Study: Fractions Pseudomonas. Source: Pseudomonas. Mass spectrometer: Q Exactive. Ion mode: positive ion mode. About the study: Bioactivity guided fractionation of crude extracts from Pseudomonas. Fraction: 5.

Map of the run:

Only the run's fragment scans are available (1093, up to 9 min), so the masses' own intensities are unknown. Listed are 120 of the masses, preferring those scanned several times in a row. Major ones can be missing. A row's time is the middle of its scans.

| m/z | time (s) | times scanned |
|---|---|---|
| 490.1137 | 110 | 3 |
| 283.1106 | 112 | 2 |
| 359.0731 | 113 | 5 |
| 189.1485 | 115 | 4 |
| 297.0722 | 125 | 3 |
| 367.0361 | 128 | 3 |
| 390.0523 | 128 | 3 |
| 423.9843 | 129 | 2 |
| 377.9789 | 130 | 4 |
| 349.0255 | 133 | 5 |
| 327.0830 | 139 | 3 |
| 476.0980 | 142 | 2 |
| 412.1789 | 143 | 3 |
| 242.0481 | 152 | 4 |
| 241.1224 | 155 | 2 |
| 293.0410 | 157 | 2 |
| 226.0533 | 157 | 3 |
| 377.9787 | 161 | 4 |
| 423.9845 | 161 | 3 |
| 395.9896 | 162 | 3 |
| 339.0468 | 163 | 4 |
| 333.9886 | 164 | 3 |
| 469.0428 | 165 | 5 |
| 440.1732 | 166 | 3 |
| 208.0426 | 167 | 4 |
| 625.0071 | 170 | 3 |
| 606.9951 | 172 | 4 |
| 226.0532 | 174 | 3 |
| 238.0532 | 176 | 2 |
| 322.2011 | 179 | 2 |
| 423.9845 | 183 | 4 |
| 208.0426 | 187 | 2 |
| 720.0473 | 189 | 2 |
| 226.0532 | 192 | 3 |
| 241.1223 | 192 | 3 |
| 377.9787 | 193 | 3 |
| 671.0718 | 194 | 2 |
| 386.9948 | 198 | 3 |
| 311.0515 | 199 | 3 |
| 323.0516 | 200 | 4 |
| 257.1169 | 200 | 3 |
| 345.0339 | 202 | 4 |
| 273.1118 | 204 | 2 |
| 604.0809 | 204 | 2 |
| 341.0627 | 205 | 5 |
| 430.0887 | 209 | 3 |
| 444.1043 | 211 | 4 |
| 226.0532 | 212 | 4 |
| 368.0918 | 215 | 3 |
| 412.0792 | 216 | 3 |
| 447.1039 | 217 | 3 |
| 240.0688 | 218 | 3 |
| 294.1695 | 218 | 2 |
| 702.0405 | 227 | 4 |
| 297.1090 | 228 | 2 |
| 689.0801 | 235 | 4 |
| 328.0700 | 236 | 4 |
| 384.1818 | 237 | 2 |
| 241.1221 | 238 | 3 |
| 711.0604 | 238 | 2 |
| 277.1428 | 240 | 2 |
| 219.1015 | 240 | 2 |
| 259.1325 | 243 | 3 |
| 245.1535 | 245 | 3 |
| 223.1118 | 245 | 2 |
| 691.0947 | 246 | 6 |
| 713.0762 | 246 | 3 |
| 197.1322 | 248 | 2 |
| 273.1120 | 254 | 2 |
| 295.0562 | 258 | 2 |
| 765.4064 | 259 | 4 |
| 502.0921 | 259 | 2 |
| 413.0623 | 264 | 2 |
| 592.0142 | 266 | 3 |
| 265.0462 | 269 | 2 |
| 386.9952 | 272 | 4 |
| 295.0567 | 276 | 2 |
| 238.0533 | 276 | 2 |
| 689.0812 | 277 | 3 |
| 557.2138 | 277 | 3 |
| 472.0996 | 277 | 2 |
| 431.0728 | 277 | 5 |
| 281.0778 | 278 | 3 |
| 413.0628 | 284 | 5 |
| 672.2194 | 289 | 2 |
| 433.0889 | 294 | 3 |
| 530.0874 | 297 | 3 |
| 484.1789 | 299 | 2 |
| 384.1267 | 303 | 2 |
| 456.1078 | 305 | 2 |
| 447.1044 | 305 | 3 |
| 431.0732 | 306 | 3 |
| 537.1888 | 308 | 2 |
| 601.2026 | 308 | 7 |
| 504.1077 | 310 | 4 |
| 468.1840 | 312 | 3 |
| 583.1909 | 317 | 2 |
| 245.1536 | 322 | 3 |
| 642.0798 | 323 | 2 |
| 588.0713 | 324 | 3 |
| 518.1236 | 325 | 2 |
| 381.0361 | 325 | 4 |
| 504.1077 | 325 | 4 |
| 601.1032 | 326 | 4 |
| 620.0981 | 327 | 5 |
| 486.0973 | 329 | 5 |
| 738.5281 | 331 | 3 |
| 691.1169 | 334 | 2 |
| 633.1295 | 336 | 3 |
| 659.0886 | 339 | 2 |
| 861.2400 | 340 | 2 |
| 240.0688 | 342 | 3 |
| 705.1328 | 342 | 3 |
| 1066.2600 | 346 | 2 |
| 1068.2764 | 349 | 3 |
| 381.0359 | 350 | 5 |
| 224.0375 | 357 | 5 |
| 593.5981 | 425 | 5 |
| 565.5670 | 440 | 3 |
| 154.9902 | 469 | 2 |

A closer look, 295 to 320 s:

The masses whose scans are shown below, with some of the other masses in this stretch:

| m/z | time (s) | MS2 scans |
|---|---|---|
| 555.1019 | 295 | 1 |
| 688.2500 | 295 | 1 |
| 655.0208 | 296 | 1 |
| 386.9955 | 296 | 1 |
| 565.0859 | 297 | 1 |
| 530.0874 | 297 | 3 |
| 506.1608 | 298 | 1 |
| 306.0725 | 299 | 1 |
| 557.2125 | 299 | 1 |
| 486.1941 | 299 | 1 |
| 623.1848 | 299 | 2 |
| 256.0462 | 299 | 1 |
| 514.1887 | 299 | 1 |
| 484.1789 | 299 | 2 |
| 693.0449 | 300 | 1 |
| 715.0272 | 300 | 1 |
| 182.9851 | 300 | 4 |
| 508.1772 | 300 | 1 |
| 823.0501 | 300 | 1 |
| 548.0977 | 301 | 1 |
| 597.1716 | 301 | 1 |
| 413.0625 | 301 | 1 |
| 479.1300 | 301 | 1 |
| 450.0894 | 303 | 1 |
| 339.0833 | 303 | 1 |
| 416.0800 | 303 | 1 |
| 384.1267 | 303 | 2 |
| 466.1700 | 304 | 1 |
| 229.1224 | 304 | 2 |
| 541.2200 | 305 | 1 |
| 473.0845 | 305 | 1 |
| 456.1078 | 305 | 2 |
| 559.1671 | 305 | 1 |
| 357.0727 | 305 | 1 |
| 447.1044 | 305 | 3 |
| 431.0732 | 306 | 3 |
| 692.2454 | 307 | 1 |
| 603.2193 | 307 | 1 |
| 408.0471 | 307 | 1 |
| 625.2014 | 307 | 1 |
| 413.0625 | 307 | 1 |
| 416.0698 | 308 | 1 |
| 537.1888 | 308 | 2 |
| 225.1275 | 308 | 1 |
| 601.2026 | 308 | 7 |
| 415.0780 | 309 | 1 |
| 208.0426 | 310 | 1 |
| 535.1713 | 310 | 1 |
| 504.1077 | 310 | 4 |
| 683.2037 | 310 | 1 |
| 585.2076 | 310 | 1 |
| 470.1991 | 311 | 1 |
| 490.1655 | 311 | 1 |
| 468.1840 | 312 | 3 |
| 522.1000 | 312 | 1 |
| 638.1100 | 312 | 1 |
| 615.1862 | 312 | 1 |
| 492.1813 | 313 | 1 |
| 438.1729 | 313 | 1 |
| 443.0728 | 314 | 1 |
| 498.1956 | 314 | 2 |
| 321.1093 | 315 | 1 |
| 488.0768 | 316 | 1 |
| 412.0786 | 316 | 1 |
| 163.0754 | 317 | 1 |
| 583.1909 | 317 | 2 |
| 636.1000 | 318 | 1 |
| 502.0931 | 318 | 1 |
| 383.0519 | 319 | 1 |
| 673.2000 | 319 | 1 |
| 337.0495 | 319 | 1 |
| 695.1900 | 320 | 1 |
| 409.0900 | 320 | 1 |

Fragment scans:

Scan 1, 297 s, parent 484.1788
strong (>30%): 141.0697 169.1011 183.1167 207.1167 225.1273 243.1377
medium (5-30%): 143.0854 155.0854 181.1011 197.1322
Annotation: Tentative composition C26H30NO6S+. Estimated probability 0.84.
Assigned peaks:
141.0697 C11H9+
143.0854 C11H11+
155.0854 C12H11+
169.1011 C13H13+
181.1011 C14H13+
183.1167 C14H15+
197.1322 C15H17+
207.1167 C16H15+
225.1273 C16H17O+
243.1377 C16H19O2+

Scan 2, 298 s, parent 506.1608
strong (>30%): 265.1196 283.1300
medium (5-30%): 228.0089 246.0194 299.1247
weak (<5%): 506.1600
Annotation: C26H29NNaO6S+; most likely C26H29NO6S as [M+Na]+. No structure assigned. This ion alone may not settle the call. Estimated probability 0.78.
Assigned peaks:
228.0089 C10H7NNaO2S+
265.1196 C16H18NaO2+
283.1300 C16H20NaO3+
299.1247 C16H20NaO4+
506.1600 precursor

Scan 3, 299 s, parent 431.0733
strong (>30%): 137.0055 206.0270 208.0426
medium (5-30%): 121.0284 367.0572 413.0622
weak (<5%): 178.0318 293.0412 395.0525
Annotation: C20H19N2O5S2+; most likely C20H18N2O5S2 as [M+H]+. No structure assigned. Estimated probability 0.91.
Assigned peaks:
121.0284 C7H5O2+
137.0055 C7H5OS+
206.0270 C10H8NO2S+
208.0426 C10H10NO2S+
367.0572 C19H15N2O2S2+ (CH2O2 + H2O lost)
395.0525 C20H15N2O3S2+ (2 H2O lost)
413.0622 C20H17N2O4S2+ (H2O lost)

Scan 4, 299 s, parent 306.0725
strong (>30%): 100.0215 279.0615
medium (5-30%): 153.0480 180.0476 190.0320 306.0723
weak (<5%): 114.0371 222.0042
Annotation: C14H16N3OS2+; most likely C14H15N3OS2 as [M+H]+. No structure assigned. Estimated probability 0.74.
Chance of each structure for C14H15N3OS2 [M+H]+:
CN1C(C#N)CSC1C1CSC(c2ccccc2O)=N1 (in silico) 16%
other 84%
Assigned peaks:
100.0215 C4H6NS+
153.0480 C7H9N2S+ (C7H7NOS lost)
180.0476 C9H10NOS+ (C5H6N2S lost)
190.0320 C10H8NOS+ (C4H8N2S lost)
222.0042 C10H8NOS2+ (C4H8N2 lost)
279.0615 C13H15N2OS2+ (HCN lost)
306.0723 precursor

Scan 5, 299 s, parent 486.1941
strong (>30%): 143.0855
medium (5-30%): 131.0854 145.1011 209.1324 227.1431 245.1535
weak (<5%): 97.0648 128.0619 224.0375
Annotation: Tentative composition C26H32NO6S+. This ion alone may not settle the call. Estimated probability 0.76.
Assigned peaks:
131.0854 C10H11+
143.0855 C11H11+
145.1011 C11H13+
209.1324 C16H17+
227.1431 C16H19O+
245.1535 C16H21O2+

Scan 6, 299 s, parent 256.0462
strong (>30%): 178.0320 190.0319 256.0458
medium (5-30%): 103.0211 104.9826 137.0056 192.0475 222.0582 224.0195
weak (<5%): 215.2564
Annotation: C11H14NO2S2+; most likely C11H13NO2S2 as [M+H]+. No structure assigned. Estimated probability 0.91.
Assigned peaks:
103.0211 C4H7OS+ (C7H7NOS lost)
104.9826 C3H5S2+ (C8H9NO2 lost)
137.0056 C7H5OS+ (C4H9NOS lost)
178.0320 C9H8NOS+ (C2H6OS lost)
190.0319 C10H8NOS+
192.0475 C10H10NOS+ (CH4OS lost)
222.0582 C11H12NO2S+ (H2S lost)
224.0195 C10H10NOS2+ (CH4O lost)
256.0458 precursor

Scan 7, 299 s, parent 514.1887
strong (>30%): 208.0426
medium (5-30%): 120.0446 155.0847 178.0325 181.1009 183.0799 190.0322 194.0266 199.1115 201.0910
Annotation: Ranked ion formulas (unconfirmed): C21H31F3NO10+, score 0.54; C27H32NO7S+, score 0.29; C21H33NNaO12+, score 0.17. If C21H31F3NO10+: fragments: 199.1115 C14H15O+, 190.0322 C4H7F3NO4+, 183.0799 C13H11O+, 181.1009 C14H13+, 178.0325 C3H7F3NO4+, 155.0847 C12H11+. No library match.

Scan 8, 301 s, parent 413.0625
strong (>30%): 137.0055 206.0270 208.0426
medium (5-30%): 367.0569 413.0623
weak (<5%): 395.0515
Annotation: Comes out with scan 3, and the two masses fit one molecule, C20H18N2O5S2, as [M+H]+ there and [M+H-H2O]+ here. Going by this scan only: Reads as iron adduct ion (FeC12H23NO11+). Estimated probability 0.50.

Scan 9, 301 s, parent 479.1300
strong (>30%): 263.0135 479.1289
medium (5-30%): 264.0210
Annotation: Ranked ion formulas (unconfirmed): C21H23N2O11+, score 0.40. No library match.

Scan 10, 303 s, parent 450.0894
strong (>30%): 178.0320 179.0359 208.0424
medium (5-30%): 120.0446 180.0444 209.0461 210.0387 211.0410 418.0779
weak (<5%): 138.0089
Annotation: Formula: undetermined. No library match.

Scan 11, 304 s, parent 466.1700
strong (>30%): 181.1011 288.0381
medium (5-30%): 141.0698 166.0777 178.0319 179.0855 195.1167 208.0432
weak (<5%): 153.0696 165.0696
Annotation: Tentative composition C26H28NO5S+. This scan alone may not settle the call. Estimated probability 0.61.
Assigned peaks:
141.0698 C11H9+
153.0696 C12H9+
165.0696 C13H9+
166.0777 C13H10+•
178.0319 C9H8NOS+
179.0855 C14H11+
181.1011 C14H13+
195.1167 C15H15+
208.0432 C10H10NO2S+

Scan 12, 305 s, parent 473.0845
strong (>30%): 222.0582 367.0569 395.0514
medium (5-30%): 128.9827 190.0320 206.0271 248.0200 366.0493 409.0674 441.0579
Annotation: Mass differences fit CH4O to 441.0579, CH2O2 + H2O to 409.0674. Formula: undetermined. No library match.

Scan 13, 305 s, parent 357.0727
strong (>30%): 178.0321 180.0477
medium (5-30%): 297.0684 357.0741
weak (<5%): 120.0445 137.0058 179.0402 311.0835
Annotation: Ranked ion formulas (unconfirmed): C18H17N2O2S2+, score 0.78. The first would be C18H16N2O2S2 as [M+H]+. If C18H17N2O2S2+: assigned ions: 311.0835 C17H15N2O2S+, 297.0684 C16H13N2O2S+, 180.0477 C9H10NOS+, 178.0321 C9H8NOS+, 137.0058 C7H5OS+, 120.0445 C7H6NO+. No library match.

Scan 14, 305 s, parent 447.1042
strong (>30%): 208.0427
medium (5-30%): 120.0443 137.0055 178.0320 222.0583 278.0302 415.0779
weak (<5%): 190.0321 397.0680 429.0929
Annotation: C21H23N2O5S2+; most likely C21H22N2O5S2 as [M+H]+. No structure assigned. Estimated probability 0.99.
Assigned peaks:
120.0443 C7H6NO+
137.0055 C7H5OS+
178.0320 C9H8NOS+
208.0427 C10H10NO2S+
222.0583 C11H12NO2S+
278.0302 C13H12NO2S2+ (C8H11NO3 lost)
415.0779 C20H19N2O4S2+ (CH4O lost)
429.0929 C21H21N2O4S2+ (H2O lost)

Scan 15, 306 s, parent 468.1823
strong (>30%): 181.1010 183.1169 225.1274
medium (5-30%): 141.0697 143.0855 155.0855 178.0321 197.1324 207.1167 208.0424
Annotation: C26H30NO5S+; most likely C26H29NO5S as [M+H]+. No structure assigned. Estimated probability 0.85.
Assigned peaks:
141.0697 C11H9+
143.0855 C11H11+
155.0855 C12H11+
178.0321 C9H8NOS+
181.1010 C14H13+
183.1169 C14H15+
197.1324 C15H17+
207.1167 C16H15+
208.0424 C10H10NO2S+
225.1274 C16H17O+

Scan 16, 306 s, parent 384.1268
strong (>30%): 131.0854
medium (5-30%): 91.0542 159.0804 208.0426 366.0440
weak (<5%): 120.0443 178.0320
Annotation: Ranked ion formulas (unconfirmed): C15H23NNaO9+, score 0.53; C21H22NO4S+, score 0.46. The first would be C15H23NO9 as [M+Na]+. If C15H23NNaO9+: peaks explained: 208.0426 C4H11NNaO7+, 159.0804 C11H11O+, 131.0854 C10H11+, 91.0542 C7H7+. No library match.

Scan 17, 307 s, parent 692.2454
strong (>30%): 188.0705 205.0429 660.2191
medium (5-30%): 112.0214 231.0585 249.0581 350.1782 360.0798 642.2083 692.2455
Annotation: Mass differences fit CH4O to 660.2191. Ranked ion formulas (unconfirmed): C30H43N3NaO12S+, score 0.08. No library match.

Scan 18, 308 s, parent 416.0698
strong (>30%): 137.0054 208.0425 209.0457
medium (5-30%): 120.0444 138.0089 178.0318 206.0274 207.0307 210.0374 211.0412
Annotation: Ranked ion formulas (unconfirmed): C22H14N3O4S+, score 0.42. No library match.

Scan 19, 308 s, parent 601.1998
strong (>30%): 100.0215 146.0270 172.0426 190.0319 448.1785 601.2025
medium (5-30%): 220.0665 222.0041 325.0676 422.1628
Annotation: Ranked ion formulas (unconfirmed): C25H37N4O9S2+, score 0.11. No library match.

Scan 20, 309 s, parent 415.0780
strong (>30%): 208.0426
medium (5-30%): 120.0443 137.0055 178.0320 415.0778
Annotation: Tentative composition C20H19N2O4S2+. Estimated probability 0.77.
Assigned peaks:
120.0443 C7H6NO+
137.0055 C7H5OS+
178.0320 C9H8NOS+
208.0426 C10H10NO2S+
415.0778 precursor

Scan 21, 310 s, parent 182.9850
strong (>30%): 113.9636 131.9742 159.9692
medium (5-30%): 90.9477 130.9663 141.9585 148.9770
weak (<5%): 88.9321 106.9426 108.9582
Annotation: Reads as iron adduct ion (FeC5H7N2O2+). Estimated probability 0.91.

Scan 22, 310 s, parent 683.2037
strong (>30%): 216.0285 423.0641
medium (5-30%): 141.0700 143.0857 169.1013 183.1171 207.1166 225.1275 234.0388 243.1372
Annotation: By mass alone: 169.1013 C13H13+, 143.0857 C11H11+, 141.0700 C11H9+. Formula: undetermined. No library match.

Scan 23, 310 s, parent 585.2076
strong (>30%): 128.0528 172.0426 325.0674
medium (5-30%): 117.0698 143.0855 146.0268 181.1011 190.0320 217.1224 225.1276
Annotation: By mass alone: 143.0855 C11H11+, 117.0698 C9H9+. Formula: undetermined. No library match.

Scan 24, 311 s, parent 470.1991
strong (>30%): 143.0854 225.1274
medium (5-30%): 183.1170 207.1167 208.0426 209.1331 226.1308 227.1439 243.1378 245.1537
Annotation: Tentative composition C26H32NO5S+. This ion alone may not settle the call. Estimated probability 0.63.
Assigned peaks:
143.0854 C11H11+
183.1170 C14H15+
207.1167 C16H15+
208.0426 C10H10NO2S+
209.1331 C16H17+
225.1274 C16H17O+
227.1439 C16H19O+
243.1378 C16H19O2+
245.1537 C16H21O2+

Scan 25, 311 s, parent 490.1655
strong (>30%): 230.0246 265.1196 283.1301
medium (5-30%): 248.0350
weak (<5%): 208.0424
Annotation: Comes out with scan 15, and together they fit one molecule, C26H29NO5S, as [M+H]+ there and [M+Na]+ here. Without that clue: Ranked ion formulas (unconfirmed): C26H29NNaO5S+, score 0.17. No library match.

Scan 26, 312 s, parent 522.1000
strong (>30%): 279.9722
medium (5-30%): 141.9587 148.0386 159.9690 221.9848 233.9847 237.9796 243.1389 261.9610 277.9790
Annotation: Reads as inorganic or metal-containing ion. Estimated probability 0.65.

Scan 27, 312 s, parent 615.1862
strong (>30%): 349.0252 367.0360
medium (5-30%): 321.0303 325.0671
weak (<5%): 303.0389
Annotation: Ranked ion formulas (unconfirmed): C22H35N2O18+, score 0.25. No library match.

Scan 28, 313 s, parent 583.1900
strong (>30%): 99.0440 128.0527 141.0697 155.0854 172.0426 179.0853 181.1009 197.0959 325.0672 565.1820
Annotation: By mass alone: 155.0854 C12H11+, 141.0697 C11H9+, 99.0440 C5H7O2+. Ranked ion formulas (unconfirmed): C33H31N2O6S+, score 0.40. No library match.

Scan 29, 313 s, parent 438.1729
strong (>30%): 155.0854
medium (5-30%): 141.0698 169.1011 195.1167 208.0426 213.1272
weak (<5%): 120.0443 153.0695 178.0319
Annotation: Tentative composition C25H28NO4S+. This scan alone may not settle the call. Estimated probability 0.87.
Assigned peaks:
141.0698 C11H9+
153.0695 C12H9+
155.0854 C12H11+
169.1011 C13H13+
195.1167 C15H15+
208.0426 C10H10NO2S+
213.1272 C15H17O+

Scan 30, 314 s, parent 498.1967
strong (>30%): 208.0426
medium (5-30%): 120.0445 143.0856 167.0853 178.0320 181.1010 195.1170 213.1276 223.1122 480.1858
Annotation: Mass differences fit H2O to 480.1858. By mass alone: 143.0856 C11H11+. Ranked ion formulas (unconfirmed): C27H32NO6S+, score 0.10. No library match.

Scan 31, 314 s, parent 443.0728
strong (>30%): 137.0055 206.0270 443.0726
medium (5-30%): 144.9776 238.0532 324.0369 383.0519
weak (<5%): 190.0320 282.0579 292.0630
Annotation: Ranked ion formulas (unconfirmed): C21H19N2O5S2+, score 0.29. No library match.

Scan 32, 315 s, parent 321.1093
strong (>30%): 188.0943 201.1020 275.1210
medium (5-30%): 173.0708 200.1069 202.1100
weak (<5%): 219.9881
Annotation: Ranked ion formulas (unconfirmed): C16H21N2OS2+, score 0.65. The first would be C16H20N2OS2 as [M+H]+. If C16H21N2OS2+: fragment formulas: 275.1210 C15H19N2OS+, 201.1020 C12H13N2O+, 200.1069 C13H14NO+, 173.0708 C10H9N2O+. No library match.

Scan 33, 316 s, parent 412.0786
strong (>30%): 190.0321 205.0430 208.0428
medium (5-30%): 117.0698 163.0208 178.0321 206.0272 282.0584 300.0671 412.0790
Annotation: Ranked ion formulas (unconfirmed): C20H18N3O3S2+, score 0.56; C14H19N3NaO8S+, score 0.13. The first would be C20H17N3O3S2 as [M+H]+. If C20H18N3O3S2+: fragment formulas: 300.0671 C16H14NO3S+, 282.0584 C16H12NO2S+, 208.0428 C10H10NO2S+, 206.0272 C10H8NO2S+, 205.0430 C10H9N2OS+, 190.0321 C10H8NOS+, 178.0321 C9H8NOS+, 163.0208 C9H7OS+, 117.0698 C9H9+. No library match.

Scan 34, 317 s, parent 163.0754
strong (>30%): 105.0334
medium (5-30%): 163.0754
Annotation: C10H11O2+; most likely C10H10O2 as [M+H]+. No structure assigned. This scan alone may not settle the call. Estimated probability 0.80.
Chance of each structure for C10H10O2 [M+H]+:
Allyl benzoate, C=CCOC(=O)c1ccccc1 33%
Benzoylacetone, CC(=O)CC(=O)c1ccccc1 18%
1-(7-methoxycyclohepta-1,3,4,6-tetraen-1-yl)ethanone, COC1=CC=C=CC=C1C(C)=O 13%
other 36%
Assigned peaks:
105.0334 C7H5O+ (C3H6O lost)
163.0754 precursor

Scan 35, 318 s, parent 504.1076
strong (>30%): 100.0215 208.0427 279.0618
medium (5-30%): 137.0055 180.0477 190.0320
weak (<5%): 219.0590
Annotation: C23H26N3O4S3+; most likely C23H25N3O4S3 as [M+H]+. No structure assigned. Estimated probability 0.80.
Assigned peaks:
100.0215 C4H6NS+
137.0055 C7H5OS+
180.0477 C9H10NOS+
190.0320 C10H8NOS+
208.0427 C10H10NO2S+
219.0590 C11H11N2OS+
279.0618 C13H15N2OS2+

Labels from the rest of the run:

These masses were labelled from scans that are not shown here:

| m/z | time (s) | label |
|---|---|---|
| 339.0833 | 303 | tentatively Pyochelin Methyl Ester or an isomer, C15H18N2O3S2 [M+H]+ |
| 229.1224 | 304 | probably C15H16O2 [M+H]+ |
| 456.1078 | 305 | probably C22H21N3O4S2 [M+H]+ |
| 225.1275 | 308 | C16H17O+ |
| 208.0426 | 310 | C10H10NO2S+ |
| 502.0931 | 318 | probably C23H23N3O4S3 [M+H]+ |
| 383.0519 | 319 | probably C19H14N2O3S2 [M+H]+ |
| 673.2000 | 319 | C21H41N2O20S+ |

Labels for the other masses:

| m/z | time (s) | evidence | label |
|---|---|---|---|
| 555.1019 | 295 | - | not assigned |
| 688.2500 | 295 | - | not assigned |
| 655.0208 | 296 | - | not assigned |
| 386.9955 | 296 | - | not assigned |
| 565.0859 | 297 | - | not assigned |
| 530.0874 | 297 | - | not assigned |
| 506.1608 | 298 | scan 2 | probably C26H29NO6S [M+Na]+ |
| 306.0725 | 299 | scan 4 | probably C14H15N3OS2 [M+H]+ |
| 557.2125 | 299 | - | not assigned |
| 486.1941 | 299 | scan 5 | tentatively C26H32NO6S+ |
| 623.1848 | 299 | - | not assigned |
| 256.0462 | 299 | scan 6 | probably C11H13NO2S2 [M+H]+ |
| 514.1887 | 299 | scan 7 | not assigned |
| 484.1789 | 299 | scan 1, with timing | probably [M+H]+ of the molecule that gives 506.1608 (C26H29NO6S) |
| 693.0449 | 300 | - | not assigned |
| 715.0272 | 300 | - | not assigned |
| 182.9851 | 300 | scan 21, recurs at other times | probably an iron adduct ion (perhaps background, or a peak's tail) |
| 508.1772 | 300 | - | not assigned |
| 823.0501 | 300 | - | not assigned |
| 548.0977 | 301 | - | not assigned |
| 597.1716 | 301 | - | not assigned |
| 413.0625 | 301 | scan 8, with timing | probably [M+H-H2O]+ of the molecule that gives 431.0732 (C20H18N2O5S2) |
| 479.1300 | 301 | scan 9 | not assigned |
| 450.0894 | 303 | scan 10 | not assigned |
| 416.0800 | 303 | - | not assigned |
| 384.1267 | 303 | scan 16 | not assigned |
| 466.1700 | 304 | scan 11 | tentatively C26H28NO5S+ |
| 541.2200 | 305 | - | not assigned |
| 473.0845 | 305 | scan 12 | not assigned |
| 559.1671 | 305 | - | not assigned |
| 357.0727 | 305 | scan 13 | not assigned |
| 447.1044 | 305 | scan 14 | probably C21H22N2O5S2 [M+H]+ |
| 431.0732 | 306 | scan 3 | probably C20H18N2O5S2 [M+H]+ |
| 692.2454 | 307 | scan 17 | not assigned |
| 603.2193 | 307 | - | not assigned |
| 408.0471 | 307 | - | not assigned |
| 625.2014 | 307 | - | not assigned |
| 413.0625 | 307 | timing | probably [M+H-H2O]+ of the molecule that gives 431.0732 (C20H18N2O5S2) |
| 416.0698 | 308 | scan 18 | not assigned |
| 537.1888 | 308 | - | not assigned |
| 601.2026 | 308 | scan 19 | not assigned |
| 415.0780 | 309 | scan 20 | tentatively C20H19N2O4S2+ |
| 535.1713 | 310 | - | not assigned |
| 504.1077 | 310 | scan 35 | probably C23H25N3O4S3 [M+H]+ |
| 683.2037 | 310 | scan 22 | not assigned |
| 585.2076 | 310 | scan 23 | not assigned |
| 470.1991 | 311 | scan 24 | tentatively C26H32NO5S+ |
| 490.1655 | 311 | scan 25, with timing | probably [M+Na]+ of the molecule that gives 468.1840 (C26H29NO5S) |
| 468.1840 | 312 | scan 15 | probably C26H29NO5S [M+H]+ |
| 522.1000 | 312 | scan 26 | probably an inorganic or metal-containing ion |
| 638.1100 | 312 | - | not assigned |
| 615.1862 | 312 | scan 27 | not assigned |
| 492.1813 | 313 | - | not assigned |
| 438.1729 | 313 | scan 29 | tentatively C25H28NO4S+ |
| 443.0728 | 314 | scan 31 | not assigned |
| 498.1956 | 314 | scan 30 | not assigned |
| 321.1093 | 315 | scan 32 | not assigned |
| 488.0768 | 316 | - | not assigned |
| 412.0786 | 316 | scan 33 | not assigned |
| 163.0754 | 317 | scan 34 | probably C10H10O2 [M+H]+ |
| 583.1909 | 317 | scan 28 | not assigned |
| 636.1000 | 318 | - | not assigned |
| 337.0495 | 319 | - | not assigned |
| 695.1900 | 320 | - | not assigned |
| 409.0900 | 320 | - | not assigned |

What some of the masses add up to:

- At 298 s, 2 masses probably come from one molecule, C26H29NO6S: 506.1608 [M+Na]+ and 484.1789 [M+H]+.
- At 306 s, 3 masses probably come from one molecule, C20H18N2O5S2: 431.0732 [M+H]+, 413.0625 [M+H-H2O]+ and 413.0625 [M+H-H2O]+.
- At 312 s, 2 masses probably come from one molecule, C26H29NO5S: 468.1840 [M+H]+ and 490.1655 [M+Na]+.